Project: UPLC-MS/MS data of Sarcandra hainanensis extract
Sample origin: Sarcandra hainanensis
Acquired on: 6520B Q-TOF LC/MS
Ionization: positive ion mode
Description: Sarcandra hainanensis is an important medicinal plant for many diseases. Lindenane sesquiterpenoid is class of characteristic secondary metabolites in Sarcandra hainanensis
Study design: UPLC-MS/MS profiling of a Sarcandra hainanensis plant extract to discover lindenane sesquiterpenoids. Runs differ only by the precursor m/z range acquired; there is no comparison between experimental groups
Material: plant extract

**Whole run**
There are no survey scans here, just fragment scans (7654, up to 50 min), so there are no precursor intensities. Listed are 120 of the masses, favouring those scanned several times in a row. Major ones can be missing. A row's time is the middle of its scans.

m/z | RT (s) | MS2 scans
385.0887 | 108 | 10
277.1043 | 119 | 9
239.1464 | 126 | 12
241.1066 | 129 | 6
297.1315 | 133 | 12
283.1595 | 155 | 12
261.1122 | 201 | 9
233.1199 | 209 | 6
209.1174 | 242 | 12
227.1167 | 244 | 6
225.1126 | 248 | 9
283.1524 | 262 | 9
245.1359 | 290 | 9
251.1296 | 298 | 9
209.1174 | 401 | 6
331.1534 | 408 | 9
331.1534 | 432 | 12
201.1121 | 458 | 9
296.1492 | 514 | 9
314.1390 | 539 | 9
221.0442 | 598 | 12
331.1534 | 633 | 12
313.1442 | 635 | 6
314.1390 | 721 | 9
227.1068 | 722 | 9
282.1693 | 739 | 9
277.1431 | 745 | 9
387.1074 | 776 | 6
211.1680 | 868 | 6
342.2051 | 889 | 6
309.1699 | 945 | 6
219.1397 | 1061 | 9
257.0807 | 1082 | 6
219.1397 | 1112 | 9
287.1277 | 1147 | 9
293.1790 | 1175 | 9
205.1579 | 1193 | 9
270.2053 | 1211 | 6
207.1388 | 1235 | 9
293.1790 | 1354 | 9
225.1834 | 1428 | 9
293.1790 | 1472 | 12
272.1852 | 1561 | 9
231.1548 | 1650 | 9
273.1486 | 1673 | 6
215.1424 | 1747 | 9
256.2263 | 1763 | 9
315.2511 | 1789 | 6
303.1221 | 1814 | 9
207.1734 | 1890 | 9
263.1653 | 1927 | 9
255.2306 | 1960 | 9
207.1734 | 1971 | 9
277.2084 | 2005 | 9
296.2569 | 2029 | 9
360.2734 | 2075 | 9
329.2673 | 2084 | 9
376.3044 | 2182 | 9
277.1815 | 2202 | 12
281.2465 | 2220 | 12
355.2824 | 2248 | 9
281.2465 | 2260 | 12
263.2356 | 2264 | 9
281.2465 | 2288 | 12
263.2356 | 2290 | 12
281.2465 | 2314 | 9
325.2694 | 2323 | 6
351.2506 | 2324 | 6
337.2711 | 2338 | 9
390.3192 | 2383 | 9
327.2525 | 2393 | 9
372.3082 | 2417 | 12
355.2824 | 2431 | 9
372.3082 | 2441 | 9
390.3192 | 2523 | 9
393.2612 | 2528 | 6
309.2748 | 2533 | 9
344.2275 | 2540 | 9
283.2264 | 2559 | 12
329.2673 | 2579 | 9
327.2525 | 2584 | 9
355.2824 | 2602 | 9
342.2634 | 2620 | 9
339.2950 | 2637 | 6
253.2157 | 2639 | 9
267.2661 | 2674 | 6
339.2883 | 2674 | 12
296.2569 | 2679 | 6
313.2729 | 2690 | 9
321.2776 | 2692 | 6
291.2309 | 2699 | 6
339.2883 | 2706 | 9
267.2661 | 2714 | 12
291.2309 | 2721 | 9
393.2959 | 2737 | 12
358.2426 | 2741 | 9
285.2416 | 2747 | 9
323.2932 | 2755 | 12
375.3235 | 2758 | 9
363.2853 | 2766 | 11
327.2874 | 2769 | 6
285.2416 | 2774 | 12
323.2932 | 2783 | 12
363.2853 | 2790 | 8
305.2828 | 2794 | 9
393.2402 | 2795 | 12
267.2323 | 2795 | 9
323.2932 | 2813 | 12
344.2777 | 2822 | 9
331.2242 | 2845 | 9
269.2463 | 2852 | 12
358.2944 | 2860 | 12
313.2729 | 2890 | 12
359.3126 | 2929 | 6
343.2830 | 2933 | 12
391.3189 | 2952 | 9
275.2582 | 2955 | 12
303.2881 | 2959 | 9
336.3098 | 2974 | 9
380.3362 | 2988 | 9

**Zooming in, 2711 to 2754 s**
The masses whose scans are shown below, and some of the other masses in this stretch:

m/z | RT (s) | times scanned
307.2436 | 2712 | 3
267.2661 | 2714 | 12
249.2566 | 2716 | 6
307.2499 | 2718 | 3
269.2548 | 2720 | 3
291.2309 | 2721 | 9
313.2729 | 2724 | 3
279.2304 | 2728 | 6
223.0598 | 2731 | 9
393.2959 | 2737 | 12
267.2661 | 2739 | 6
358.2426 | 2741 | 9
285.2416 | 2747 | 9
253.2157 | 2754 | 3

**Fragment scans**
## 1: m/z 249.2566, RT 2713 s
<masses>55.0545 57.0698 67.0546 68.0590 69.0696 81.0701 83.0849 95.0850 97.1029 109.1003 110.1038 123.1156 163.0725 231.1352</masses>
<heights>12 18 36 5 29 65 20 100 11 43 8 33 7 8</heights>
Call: Composition C18H33+; not identified further.
Fragment ions:
  123.1156 C9H15+
  109.1003 C8H13+
  95.0850 C7H11+
  83.0849 C6H11+
  81.0701 C6H9+
  69.0696 C5H9+
  67.0546 C5H7+
  57.0698 C4H9+
  55.0545 C4H7+

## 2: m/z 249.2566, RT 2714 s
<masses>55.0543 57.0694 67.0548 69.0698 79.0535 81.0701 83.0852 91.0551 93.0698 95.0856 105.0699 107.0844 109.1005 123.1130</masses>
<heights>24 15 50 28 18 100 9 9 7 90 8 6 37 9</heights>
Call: Composition C18H33+; not identified further.
Fragment ions:
  109.1005 C8H13+
  107.0844 C8H11+
  95.0856 C7H11+
  93.0698 C7H9+
  83.0852 C6H11+
  81.0701 C6H9+
  79.0535 C6H7+
  69.0698 C5H9+
  67.0548 C5H7+
  57.0694 C4H9+
  55.0543 C4H7+

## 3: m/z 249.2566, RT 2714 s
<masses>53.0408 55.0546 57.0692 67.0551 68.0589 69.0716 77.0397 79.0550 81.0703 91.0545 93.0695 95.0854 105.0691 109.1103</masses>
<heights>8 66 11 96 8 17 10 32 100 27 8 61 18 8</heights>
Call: Composition C18H33+; not identified further.
Fragment ions:
  95.0854 C7H11+
  93.0695 C7H9+
  81.0703 C6H9+
  79.0550 C6H7+
  67.0551 C5H7+
  57.0692 C4H9+
  55.0546 C4H7+

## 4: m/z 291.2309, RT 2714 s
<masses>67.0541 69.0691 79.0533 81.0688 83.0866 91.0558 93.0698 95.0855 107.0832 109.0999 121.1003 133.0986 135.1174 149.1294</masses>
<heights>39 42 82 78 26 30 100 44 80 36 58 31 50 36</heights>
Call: Composition C19H31O2+; not identified further. Class: Fatty Acyls.
Fragment ions:
  135.1174 C10H15+
  109.0999 C8H13+
  95.0855 C7H11+
  93.0698 C7H9+
  83.0866 C6H11+
  81.0688 C6H9+
  79.0533 C6H7+
  69.0691 C5H9+
  67.0541 C5H7+

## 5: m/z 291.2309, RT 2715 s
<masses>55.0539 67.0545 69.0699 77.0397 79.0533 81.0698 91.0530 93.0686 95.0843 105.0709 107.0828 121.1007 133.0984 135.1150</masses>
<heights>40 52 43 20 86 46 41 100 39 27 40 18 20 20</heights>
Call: Composition C19H31O2+; not identified further. Class: Fatty Acyls.
Fragment ions:
  135.1150 C10H15+
  95.0843 C7H11+
  93.0686 C7H9+
  91.0530 C7H7+
  81.0698 C6H9+
  79.0533 C6H7+
  77.0397 C6H5+
  69.0699 C5H9+
  67.0545 C5H7+
  55.0539 C4H7+

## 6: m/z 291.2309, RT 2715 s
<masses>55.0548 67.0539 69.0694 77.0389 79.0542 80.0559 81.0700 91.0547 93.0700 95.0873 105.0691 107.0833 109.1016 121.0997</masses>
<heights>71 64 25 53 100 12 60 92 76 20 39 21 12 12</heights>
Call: Ion C19H31O2+, likely [M+H]+ of C19H30O2; structure open.
Fragment ions:
  109.1016 C8H13+
  105.0691 C8H9+
  93.0700 C7H9+
  91.0547 C7H7+
  81.0700 C6H9+
  79.0542 C6H7+
  77.0389 C6H5+
  69.0694 C5H9+
  67.0539 C5H7+
  55.0548 C4H7+

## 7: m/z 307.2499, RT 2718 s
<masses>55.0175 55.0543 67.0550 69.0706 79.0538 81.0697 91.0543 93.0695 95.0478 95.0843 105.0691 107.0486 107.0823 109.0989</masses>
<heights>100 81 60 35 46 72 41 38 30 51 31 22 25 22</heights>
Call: Fragments with one fitting formula: 93.0695 C7H9+, 91.0543 C7H7+, 81.0697 C6H9+, 69.0706 C5H9+, 67.0550 C5H7+, 55.0543 C4H7+, 55.0175 C3H3O+. Often a marker: 91.0543 (benzyl or tropylium); isomers are possible. No confident formula. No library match.

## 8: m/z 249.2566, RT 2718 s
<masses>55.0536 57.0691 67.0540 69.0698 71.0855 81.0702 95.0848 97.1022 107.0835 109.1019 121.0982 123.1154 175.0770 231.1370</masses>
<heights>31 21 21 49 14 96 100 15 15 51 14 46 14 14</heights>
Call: Composition C18H33+; not identified further.
Fragment ions:
  123.1154 C9H15+
  109.1019 C8H13+
  107.0835 C8H11+
  97.1022 C7H13+
  95.0848 C7H11+
  81.0702 C6H9+
  71.0855 C5H11+
  69.0698 C5H9+
  67.0540 C5H7+
  57.0691 C4H9+
  55.0536 C4H7+

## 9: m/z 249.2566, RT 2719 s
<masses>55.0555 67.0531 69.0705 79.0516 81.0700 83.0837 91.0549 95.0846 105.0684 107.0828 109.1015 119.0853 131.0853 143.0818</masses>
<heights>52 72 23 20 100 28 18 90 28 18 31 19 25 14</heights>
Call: Composition C18H33+; not identified further.
Fragment ions:
  109.1015 C8H13+
  95.0846 C7H11+
  83.0837 C6H11+
  81.0700 C6H9+
  69.0705 C5H9+
  67.0531 C5H7+
  55.0555 C4H7+

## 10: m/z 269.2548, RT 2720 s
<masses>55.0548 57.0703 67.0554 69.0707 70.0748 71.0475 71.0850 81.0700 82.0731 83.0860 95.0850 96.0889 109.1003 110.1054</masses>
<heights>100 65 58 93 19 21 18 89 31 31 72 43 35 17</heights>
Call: Fragments with one fitting formula: 69.0707 C5H9+, 67.0554 C5H7+, 57.0703 C4H9+, 55.0548 C4H7+. Formula candidates: C16H33N2O+, score 0.19. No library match.

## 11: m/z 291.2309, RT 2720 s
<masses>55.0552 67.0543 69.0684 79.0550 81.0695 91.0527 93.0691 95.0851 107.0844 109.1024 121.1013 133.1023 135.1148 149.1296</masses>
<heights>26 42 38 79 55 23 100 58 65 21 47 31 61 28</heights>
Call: Composition C19H31O2+; not identified further. Class: Fatty Acyls.
Fragment ions:
  135.1148 C10H15+
  107.0844 C8H11+
  95.0851 C7H11+
  93.0691 C7H9+
  91.0527 C7H7+
  81.0695 C6H9+
  79.0550 C6H7+
  69.0684 C5H9+
  67.0543 C5H7+
  55.0552 C4H7+

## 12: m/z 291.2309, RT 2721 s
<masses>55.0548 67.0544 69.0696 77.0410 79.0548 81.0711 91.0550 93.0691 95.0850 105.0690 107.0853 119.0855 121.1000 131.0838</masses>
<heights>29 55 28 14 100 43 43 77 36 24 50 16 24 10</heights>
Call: Composition C19H31O2+; not identified further. Class: Fatty Acyls.
Fragment ions:
  119.0855 C9H11+
  107.0853 C8H11+
  105.0690 C8H9+
  95.0850 C7H11+
  93.0691 C7H9+
  91.0550 C7H7+
  79.0548 C6H7+
  69.0696 C5H9+
  67.0544 C5H7+
  55.0548 C4H7+

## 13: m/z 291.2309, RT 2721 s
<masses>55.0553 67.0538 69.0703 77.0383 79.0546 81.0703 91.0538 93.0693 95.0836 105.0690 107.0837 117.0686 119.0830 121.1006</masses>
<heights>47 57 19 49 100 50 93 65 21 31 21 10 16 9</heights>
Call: Composition C19H31O2+; not identified further. Class: Fatty Acyls.
Fragment ions:
  117.0686 C9H9+
  107.0837 C8H11+
  105.0690 C8H9+
  95.0836 C7H11+
  93.0693 C7H9+
  91.0538 C7H7+
  81.0703 C6H9+
  79.0546 C6H7+
  77.0383 C6H5+
  69.0703 C5H9+
  67.0538 C5H7+
  55.0553 C4H7+

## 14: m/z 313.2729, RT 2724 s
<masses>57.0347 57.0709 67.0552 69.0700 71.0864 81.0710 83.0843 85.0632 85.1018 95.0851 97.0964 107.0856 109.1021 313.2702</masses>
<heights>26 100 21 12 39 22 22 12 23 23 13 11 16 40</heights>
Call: Probably MG 16:0, C19H38O4, as [M+H-H2O]+.
Fragment ions:
  313.2702 C19H37O3+ (precursor)
  109.1021 C8H13+
  107.0856 C8H11+
  95.0851 C7H11+
  85.1018 C6H13+
  85.0632 C5H9O+
  83.0843 C6H11+
  81.0710 C6H9+
  71.0864 C5H11+
  69.0700 C5H9+
  67.0552 C5H7+
  57.0709 C4H9+
  57.0347 C3H5O+

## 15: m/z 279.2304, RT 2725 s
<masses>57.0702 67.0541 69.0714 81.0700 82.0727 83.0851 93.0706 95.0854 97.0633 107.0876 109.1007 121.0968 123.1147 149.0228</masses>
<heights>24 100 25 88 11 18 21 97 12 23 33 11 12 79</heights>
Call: Composition C18H31O2+; not identified further. Class: Fatty Acyls.
Fragment ions:
  123.1147 C9H15+
  109.1007 C8H13+
  97.0633 C6H9O+
  95.0854 C7H11+
  93.0706 C7H9+
  83.0851 C6H11+
  81.0700 C6H9+
  67.0541 C5H7+
  57.0702 C4H9+

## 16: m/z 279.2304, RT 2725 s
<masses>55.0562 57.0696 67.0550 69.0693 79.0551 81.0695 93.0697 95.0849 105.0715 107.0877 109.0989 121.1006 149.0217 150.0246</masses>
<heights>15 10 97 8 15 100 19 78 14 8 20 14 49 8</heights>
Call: Composition C18H31O2+; not identified further. Class: Fatty Acyls.
Fragment ions:
  95.0849 C7H11+
  93.0697 C7H9+
  81.0695 C6H9+
  79.0551 C6H7+
  69.0693 C5H9+
  67.0550 C5H7+
  57.0696 C4H9+

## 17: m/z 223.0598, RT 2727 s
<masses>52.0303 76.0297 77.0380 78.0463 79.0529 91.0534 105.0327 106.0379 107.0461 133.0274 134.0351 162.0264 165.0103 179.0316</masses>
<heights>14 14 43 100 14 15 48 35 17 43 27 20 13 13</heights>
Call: C11H10O5, [M+H]+: Isofraxidin or an isomer (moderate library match). COc1cc2ccc(=O)oc2c(OC)c1O Ambiguous: Fraxidin (COc1cc2ccc(=O)oc2c(O)c1OC) fits too. Compound class: Phenylpropanoids and polyketides > Coumarins and derivatives.
Fragment ions:
  179.0316 C9H7O4+ (C2H4O lost)
  133.0274 C8H5O2+ (C3H6O3 lost)
  105.0327 C7H5O+
  79.0529 C6H7+
  77.0380 C6H5+

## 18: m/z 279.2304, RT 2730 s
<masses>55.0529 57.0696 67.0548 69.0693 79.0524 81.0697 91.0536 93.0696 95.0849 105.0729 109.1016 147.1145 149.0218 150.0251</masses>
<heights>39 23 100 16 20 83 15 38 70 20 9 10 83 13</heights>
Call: A weak lead: FA 18:2;O, C18H32O3, [M+H-H2O]+.
Fragment ions:
  147.1145 C11H15+
  109.1016 C8H13+
  95.0849 C7H11+
  93.0696 C7H9+
  91.0536 C7H7+
  81.0697 C6H9+
  79.0524 C6H7+
  69.0693 C5H9+
  67.0548 C5H7+
  57.0696 C4H9+
  55.0529 C4H7+

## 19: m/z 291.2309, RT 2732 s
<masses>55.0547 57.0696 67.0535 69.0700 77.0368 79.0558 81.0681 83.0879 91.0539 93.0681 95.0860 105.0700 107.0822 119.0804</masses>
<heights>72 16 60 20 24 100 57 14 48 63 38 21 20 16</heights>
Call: Ion C19H31O2+, likely [M+H]+ of C19H30O2; structure open.
Fragment ions:
  105.0700 C8H9+
  95.0860 C7H11+
  93.0681 C7H9+
  91.0539 C7H7+
  81.0681 C6H9+
  77.0368 C6H5+
  69.0700 C5H9+
  67.0535 C5H7+
  57.0696 C4H9+
  55.0547 C4H7+

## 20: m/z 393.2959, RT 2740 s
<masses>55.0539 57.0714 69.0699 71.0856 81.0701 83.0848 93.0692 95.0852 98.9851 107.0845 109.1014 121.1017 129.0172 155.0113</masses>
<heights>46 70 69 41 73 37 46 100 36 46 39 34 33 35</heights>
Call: Composition C24H41O4+; not identified further.
Fragment ions:
  129.0172 C5H5O4+
  109.1014 C8H13+
  107.0845 C8H11+
  95.0852 C7H11+
  93.0692 C7H9+
  83.0848 C6H11+
  81.0701 C6H9+
  71.0856 C5H11+
  69.0699 C5H9+
  55.0539 C4H7+

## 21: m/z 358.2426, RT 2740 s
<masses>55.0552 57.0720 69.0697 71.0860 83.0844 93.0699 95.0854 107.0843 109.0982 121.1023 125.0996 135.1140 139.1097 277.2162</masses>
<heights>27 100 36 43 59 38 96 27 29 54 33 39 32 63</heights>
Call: Fragments with one fitting formula: 95.0854 C7H11+, 93.0699 C7H9+, 83.0844 C6H11+, 71.0860 C5H11+, 69.0697 C5H9+, 55.0552 C4H7+. No confident formula. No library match.

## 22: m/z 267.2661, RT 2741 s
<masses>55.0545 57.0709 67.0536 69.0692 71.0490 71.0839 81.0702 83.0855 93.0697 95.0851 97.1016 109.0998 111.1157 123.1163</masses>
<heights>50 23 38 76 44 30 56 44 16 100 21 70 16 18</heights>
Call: A weak lead: FOH 18:2, C18H34O, [M+H]+.
Fragment ions:
  123.1163 C9H15+
  111.1157 C8H15+
  109.0998 C8H13+
  97.1016 C7H13+
  95.0851 C7H11+
  93.0697 C7H9+
  83.0855 C6H11+
  81.0702 C6H9+
  71.0839 C5H11+
  71.0490 C4H7O+
  69.0692 C5H9+
  67.0536 C5H7+
  57.0709 C4H9+
  55.0545 C4H7+

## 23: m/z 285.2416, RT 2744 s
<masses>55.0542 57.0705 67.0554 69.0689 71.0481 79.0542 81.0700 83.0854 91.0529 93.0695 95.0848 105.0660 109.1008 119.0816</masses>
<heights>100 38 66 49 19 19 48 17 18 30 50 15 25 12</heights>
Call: Composition C17H33O3+; not identified further.
Fragment ions:
  109.1008 C8H13+
  95.0848 C7H11+
  93.0695 C7H9+
  91.0529 C7H7+
  83.0854 C6H11+
  81.0700 C6H9+
  79.0542 C6H7+
  71.0481 C4H7O+
  69.0689 C5H9+
  67.0554 C5H7+
  57.0705 C4H9+
  55.0542 C4H7+

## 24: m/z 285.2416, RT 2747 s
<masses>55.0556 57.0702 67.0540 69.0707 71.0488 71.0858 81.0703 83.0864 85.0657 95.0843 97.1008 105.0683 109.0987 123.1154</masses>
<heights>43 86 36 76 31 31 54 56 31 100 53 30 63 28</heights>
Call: Composition C17H33O3+; not identified further.
Fragment ions:
  123.1154 C9H15+
  105.0683 C8H9+
  97.1008 C7H13+
  95.0843 C7H11+
  85.0657 C5H9O+
  83.0864 C6H11+
  81.0703 C6H9+
  71.0858 C5H11+
  71.0488 C4H7O+
  69.0707 C5H9+
  67.0540 C5H7+
  57.0702 C4H9+

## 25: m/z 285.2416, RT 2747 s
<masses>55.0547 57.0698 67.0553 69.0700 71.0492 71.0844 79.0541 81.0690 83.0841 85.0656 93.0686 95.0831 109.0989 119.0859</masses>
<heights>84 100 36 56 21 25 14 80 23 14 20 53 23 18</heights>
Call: Composition C17H33O3+; not identified further.
Fragment ions:
  119.0859 C9H11+
  93.0686 C7H9+
  85.0656 C5H9O+
  83.0841 C6H11+
  81.0690 C6H9+
  79.0541 C6H7+
  71.0844 C5H11+
  71.0492 C4H7O+
  69.0700 C5H9+
  67.0553 C5H7+
  57.0698 C4H9+
  55.0547 C4H7+

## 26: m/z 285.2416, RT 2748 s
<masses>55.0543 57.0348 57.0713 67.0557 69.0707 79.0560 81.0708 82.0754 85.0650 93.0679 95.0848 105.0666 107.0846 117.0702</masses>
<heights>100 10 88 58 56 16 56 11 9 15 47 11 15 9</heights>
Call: Composition C17H33O3+; not identified further.
Fragment ions:
  117.0702 C9H9+
  107.0846 C8H11+
  95.0848 C7H11+
  93.0679 C7H9+
  85.0650 C5H9O+
  81.0708 C6H9+
  69.0707 C5H9+
  55.0543 C4H7+

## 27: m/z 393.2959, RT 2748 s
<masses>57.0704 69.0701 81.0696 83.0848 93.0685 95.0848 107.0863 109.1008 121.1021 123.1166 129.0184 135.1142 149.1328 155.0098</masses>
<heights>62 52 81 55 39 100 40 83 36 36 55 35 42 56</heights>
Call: Best ion formula, uncertain: C24H41O4+.
Fragment ions:
  149.1328 C11H17+
  129.0184 C5H5O4+
  123.1166 C9H15+
  109.1008 C8H13+
  107.0863 C8H11+
  95.0848 C7H11+
  93.0685 C7H9+
  83.0848 C6H11+
  81.0696 C6H9+
  69.0701 C5H9+
  57.0704 C4H9+

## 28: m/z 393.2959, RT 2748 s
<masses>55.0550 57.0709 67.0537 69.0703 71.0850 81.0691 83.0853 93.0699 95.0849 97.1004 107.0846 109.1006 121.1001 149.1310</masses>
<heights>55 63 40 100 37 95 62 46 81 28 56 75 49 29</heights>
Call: Level 3: related to FA 20:3;O2, with +C4H6 (+54.0470 Da). 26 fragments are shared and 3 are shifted. So [M+H]+ of C24H40O4. The scaffold is a hypothesis.
Fragment ions:
  149.1310 C11H17+
  109.1006 C8H13+
  107.0846 C8H11+
  97.1004 C7H13+
  95.0849 C7H11+
  93.0699 C7H9+
  83.0853 C6H11+
  81.0691 C6H9+
  71.0850 C5H11+
  69.0703 C5H9+
  67.0537 C5H7+
  57.0709 C4H9+
  55.0550 C4H7+

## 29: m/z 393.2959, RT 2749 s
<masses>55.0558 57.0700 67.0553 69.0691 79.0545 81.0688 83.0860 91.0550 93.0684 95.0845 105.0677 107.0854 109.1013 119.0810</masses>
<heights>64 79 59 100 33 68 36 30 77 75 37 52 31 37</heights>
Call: Best ion formula, uncertain: C24H41O4+.
Fragment ions:
  109.1013 C8H13+
  107.0854 C8H11+
  95.0845 C7H11+
  93.0684 C7H9+
  91.0550 C7H7+
  83.0860 C6H11+
  81.0688 C6H9+
  79.0545 C6H7+
  69.0691 C5H9+
  67.0553 C5H7+
  57.0700 C4H9+

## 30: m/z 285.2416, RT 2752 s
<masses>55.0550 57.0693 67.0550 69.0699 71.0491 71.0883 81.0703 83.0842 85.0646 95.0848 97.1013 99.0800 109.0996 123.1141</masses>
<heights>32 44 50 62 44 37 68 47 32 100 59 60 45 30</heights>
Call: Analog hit: FA 18:1;O2 | [M+H-H2O]+ | delta -12.0000 | -C. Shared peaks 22, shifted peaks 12. Ion formula C17H33O3+. The scaffold is a hypothesis.
Fragment ions:
  109.0996 C8H13+
  99.0800 C6H11O+
  97.1013 C7H13+
  95.0848 C7H11+
  85.0646 C5H9O+
  83.0842 C6H11+
  81.0703 C6H9+
  71.0491 C4H7O+
  69.0699 C5H9+
  67.0550 C5H7+
  57.0693 C4H9+
  55.0550 C4H7+

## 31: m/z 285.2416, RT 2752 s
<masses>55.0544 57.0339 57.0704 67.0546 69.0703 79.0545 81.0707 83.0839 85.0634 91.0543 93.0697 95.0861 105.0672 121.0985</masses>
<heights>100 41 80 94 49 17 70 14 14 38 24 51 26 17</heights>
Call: Composition C17H33O3+; not identified further.
Fragment ions:
  95.0861 C7H11+
  93.0697 C7H9+
  91.0543 C7H7+
  85.0634 C5H9O+
  83.0839 C6H11+
  81.0707 C6H9+
  79.0545 C6H7+
  69.0703 C5H9+
  67.0546 C5H7+
  57.0704 C4H9+
  57.0339 C3H5O+
  55.0544 C4H7+

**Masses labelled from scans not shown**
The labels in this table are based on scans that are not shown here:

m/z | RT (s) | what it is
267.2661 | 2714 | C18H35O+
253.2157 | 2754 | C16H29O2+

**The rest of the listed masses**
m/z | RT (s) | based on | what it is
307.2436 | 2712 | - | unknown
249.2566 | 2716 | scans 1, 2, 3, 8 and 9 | C18H33+
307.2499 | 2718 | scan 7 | unknown
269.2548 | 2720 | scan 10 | unknown
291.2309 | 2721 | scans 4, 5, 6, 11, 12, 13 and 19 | probably C19H30O2 [M+H]+
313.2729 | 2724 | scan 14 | likely MG 16:0, C19H38O4 [M+H-H2O]+
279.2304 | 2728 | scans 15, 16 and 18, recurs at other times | tentatively FA 18:2;O, C18H32O3 [M+H-H2O]+ (perhaps background, or a peak's tail)
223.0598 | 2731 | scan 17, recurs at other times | tentatively Isofraxidin or an isomer, C11H10O5 [M+H]+ (perhaps background, or a peak's tail)
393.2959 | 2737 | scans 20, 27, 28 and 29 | probably C24H40O4 [M+H]+
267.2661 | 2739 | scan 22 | tentatively FOH 18:2, C18H34O [M+H]+
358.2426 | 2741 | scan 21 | unknown
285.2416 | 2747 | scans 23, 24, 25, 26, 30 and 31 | C17H33O3+